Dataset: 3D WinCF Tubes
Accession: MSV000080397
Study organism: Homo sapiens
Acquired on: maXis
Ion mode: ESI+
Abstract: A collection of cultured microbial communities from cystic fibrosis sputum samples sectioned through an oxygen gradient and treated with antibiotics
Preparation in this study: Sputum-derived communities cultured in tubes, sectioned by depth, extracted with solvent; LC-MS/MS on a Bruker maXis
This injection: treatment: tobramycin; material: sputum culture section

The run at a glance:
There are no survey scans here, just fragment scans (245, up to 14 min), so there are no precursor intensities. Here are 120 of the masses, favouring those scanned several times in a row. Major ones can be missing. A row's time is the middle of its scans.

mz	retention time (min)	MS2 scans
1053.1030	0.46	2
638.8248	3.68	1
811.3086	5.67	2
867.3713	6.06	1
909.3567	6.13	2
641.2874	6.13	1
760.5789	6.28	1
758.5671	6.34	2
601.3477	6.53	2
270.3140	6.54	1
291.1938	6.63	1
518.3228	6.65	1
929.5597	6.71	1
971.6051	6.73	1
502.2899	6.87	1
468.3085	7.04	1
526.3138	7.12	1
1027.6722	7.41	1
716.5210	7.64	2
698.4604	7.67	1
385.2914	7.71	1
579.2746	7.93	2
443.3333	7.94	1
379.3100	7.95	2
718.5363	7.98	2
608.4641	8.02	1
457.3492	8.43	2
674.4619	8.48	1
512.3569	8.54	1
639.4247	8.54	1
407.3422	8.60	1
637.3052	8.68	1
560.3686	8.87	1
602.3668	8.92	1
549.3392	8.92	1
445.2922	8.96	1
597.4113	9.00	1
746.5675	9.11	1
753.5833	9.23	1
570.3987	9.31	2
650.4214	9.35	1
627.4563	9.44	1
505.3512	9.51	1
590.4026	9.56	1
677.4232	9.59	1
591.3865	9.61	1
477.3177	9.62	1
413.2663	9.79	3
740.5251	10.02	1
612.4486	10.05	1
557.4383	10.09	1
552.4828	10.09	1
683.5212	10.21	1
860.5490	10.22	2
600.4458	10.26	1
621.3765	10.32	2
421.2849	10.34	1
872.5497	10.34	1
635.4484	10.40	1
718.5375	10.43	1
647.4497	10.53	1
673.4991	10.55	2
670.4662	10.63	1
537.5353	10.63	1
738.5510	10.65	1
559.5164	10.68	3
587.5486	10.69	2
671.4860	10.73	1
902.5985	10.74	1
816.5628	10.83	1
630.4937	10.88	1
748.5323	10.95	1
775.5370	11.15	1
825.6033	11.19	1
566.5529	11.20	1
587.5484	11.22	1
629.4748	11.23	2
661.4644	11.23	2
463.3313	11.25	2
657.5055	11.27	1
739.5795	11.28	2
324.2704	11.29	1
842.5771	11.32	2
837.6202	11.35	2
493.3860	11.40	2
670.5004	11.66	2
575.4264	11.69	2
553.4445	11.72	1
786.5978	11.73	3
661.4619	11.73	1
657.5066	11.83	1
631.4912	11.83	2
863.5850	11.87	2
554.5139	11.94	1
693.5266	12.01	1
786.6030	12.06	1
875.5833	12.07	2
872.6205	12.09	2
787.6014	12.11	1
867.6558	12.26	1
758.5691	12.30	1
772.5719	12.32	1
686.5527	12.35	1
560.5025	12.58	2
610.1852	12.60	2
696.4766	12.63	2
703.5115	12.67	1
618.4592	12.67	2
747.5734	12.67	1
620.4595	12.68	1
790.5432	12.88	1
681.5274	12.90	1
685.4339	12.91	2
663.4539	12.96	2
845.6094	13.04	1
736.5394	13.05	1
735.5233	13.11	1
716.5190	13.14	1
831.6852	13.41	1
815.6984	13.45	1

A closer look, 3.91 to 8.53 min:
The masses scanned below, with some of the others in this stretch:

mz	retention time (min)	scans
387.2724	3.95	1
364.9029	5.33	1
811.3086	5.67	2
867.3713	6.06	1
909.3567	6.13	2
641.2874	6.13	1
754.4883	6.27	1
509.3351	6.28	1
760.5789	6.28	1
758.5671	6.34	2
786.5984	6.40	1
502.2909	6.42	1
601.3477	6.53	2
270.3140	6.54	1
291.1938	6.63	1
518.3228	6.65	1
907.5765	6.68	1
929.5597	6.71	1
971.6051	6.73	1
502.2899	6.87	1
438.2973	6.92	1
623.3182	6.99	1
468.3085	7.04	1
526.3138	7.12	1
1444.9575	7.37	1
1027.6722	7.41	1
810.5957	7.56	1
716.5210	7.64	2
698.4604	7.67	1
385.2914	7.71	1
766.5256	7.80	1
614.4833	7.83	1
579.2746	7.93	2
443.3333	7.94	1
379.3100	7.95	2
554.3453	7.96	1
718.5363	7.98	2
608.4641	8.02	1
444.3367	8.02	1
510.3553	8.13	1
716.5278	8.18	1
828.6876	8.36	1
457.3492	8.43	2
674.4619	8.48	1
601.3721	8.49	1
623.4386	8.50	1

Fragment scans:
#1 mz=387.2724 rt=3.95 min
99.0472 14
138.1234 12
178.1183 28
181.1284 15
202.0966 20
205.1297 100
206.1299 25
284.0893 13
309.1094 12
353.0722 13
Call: The ion is C20H36N4NaO2+. This scan alone may not settle the call. Estimated probability 0.95.

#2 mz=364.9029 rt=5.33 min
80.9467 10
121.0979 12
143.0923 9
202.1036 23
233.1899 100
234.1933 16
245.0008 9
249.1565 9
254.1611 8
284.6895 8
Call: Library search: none. No confident formula.

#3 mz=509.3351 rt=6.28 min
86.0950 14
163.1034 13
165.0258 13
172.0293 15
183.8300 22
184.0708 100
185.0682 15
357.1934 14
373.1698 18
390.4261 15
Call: Best ion formula, uncertain: C24H50N2O7P+. This scan alone may not settle the call. Estimated probability 0.71.
Chance of each structure for C24H49N2O7P [M+H]+: CCCCCCCCCCCCCCCC(=O)NC(COP(=O)([O-])OCC[N+](C)(C)C)C(=O)O 24% | not listed 76%

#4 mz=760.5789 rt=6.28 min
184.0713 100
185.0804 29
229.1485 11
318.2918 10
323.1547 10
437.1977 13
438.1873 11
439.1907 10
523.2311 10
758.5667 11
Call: Probably PC 34:1, C42H82NO8P, as [M+H]+. Estimated probability 0.78.

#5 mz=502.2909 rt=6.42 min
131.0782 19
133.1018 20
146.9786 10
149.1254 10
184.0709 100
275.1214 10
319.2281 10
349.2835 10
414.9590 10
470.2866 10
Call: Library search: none. No confident formula. Fragments with one fitting formula: 133.1018 C10H13+.

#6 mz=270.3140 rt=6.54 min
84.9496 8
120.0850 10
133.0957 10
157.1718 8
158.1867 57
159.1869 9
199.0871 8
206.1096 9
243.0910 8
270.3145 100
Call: The ion is C18H40N+. This scan alone may not settle the call.

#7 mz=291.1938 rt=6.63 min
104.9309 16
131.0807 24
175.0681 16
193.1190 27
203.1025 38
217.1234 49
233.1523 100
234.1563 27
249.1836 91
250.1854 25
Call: The ion is C18H27O3+. This scan alone may not settle the call. Some main peaks are unassigned, so the spectrum may be mixed.

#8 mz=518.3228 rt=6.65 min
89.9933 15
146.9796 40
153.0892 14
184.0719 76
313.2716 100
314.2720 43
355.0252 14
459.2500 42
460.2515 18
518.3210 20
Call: A weak lead: LPC 16:0, C24H50NO7P, [M+Na]+. This scan alone may not settle the call. Estimated probability 0.55.

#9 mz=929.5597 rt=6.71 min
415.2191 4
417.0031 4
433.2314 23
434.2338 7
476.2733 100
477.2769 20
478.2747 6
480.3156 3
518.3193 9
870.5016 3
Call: Best ion formula, uncertain: C42H88N2NaO14P2+. Estimated probability 0.60.

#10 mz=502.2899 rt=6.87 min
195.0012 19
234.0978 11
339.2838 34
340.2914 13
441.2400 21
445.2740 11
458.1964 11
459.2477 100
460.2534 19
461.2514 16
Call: Ion C23H46NNaO7P+, likely [M+Na]+ of C23H46NO7P; structure open. Estimated probability 0.91. Likely class: Glycerophospholipids.

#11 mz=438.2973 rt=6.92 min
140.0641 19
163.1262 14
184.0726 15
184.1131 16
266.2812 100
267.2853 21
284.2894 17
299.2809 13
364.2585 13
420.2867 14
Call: Best ion formula, uncertain: C21H45NO6P+. Estimated probability 0.59.

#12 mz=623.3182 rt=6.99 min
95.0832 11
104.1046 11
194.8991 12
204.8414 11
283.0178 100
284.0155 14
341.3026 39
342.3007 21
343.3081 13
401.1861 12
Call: A weak lead: LPI 18:0, C27H53O12P, [M+Na]+. Estimated probability 0.61.

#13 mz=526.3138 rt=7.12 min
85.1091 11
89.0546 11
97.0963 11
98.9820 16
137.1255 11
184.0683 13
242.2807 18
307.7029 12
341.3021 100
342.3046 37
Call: A weak lead: LPS 18:0, C24H48NO9P, [M+H]+. Estimated probability 0.58.

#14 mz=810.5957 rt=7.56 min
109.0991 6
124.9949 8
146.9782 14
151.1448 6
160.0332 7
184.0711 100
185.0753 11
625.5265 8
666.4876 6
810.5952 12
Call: Probably PC 38:4, C46H84NO8P, as [M+H]+. Estimated probability 0.81.

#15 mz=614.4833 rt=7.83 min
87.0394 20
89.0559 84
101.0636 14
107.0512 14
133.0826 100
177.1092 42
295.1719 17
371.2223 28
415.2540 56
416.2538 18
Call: Ion C31H68NO10+, likely [M+NH4]+ of C31H64O10; structure open. Some main peaks are unassigned, so the spectrum may be mixed.

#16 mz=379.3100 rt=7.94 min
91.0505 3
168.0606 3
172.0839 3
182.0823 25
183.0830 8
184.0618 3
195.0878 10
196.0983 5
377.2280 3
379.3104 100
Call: Best ion formula, uncertain: C24H40N2Na+. This scan alone may not settle the call.

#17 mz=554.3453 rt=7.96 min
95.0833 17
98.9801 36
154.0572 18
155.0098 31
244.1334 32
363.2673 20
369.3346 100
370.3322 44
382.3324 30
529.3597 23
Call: Probably LPS 20:0, C26H52NO9P, as [M+H]+. Estimated probability 0.71.

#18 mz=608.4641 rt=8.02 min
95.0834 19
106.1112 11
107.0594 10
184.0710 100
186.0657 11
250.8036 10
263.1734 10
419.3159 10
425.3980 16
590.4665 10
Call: Ion C32H67NO7P+, likely [M+H]+ of C32H66NO7P; structure open. Estimated probability 0.75. Likely class: Glycerophospholipids.

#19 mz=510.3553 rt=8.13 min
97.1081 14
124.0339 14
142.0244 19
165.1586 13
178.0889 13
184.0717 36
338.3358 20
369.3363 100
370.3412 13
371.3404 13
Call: Best ion formula, uncertain: C25H53NO7P+.

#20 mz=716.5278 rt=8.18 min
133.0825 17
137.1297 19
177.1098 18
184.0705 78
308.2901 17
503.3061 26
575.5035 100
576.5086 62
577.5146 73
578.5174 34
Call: Peaks explained: 577.5146 C37H69O4+, 575.5035 C37H67O4+. Best ion formula, uncertain: C39H75NO8P+. Estimated probability 0.58. Likely class: Glycerophospholipids.

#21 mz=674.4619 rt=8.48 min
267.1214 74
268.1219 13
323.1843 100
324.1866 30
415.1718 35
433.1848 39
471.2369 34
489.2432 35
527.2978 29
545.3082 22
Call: Fragment formulas: 433.1848 C23H29O8+, 323.1843 C18H27O5+, 267.1214 C14H19O5+. Likely CC(C)(C)c1cc(CCC(=O)OCC(CO)(CO)COC(=O)CCc2cc(C(C)(C)C)c(O)c(C(C)(C)C)c2)cc(C(C)(C)C)c1O (C39H60O8, [M+NH4]+). Estimated probability 0.70. Likely class: Benzene and substituted derivatives.
Chance of each structure for C39H60O8 [M+NH4]+: CC(C)(C)c1cc(CCC(=O)OCC(CO)(CO)COC(=O)CCc2cc(C(C)(C)C)c(O)c(C(C)(C)C)c2)cc(C(C)(C)C)c1O 70% | not listed 30%

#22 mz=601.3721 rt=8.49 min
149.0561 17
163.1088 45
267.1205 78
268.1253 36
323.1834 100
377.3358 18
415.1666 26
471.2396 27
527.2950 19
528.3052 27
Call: Best ion formula, uncertain: C35H53O8+. This scan alone may not settle the call.

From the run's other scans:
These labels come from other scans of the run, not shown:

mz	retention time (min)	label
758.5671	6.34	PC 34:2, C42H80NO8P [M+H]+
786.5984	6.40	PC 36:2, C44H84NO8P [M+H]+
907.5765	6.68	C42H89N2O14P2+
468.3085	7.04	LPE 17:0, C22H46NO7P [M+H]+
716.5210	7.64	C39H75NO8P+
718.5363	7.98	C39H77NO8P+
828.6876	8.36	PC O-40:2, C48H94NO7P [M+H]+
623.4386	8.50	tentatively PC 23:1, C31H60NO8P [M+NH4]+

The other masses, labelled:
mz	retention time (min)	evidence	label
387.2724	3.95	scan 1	probably C20H36N4NaO2+
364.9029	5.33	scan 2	unknown
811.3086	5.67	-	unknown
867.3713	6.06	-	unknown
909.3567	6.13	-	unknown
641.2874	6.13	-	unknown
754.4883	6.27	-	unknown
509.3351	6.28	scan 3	tentatively C24H50N2O7P+
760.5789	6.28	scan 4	likely PC 34:1, C42H82NO8P [M+H]+
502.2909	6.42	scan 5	unknown
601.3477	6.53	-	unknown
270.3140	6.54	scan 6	probably C18H40N+
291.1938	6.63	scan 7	probably C18H27O3+ (the spectrum may be mixed)
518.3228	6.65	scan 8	tentatively LPC 16:0, C24H50NO7P [M+Na]+
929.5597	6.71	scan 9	tentatively C42H88N2NaO14P2+
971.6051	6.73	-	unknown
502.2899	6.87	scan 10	probably C23H46NO7P [M+Na]+
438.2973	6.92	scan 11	tentatively C21H45NO6P+
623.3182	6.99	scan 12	tentatively LPI 18:0, C27H53O12P [M+Na]+
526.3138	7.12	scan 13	tentatively LPS 18:0, C24H48NO9P [M+H]+
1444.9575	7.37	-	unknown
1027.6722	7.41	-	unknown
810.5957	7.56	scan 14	likely PC 38:4, C46H84NO8P [M+H]+
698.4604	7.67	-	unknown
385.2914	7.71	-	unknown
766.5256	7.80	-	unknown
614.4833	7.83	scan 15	probably C31H64O10 [M+NH4]+ (the spectrum may be mixed)
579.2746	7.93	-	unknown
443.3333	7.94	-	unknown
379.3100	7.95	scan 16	tentatively C24H40N2Na+
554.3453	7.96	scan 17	likely LPS 20:0, C26H52NO9P [M+H]+
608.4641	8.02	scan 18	probably C32H66NO7P [M+H]+
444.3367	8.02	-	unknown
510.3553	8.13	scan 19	tentatively C25H53NO7P+
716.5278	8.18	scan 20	tentatively C39H75NO8P+
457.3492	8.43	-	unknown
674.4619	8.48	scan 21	likely CC(C)(C)c1cc(CCC(=O)OCC(CO)(CO)COC(=O)CCc2cc(C(C)(C)C)c(O)c(C(C)(C)C)c2)cc(C(C)(C)C)c1O, C39H60O8 [M+NH4]+, usually a lab contaminant
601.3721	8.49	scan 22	tentatively C35H53O8+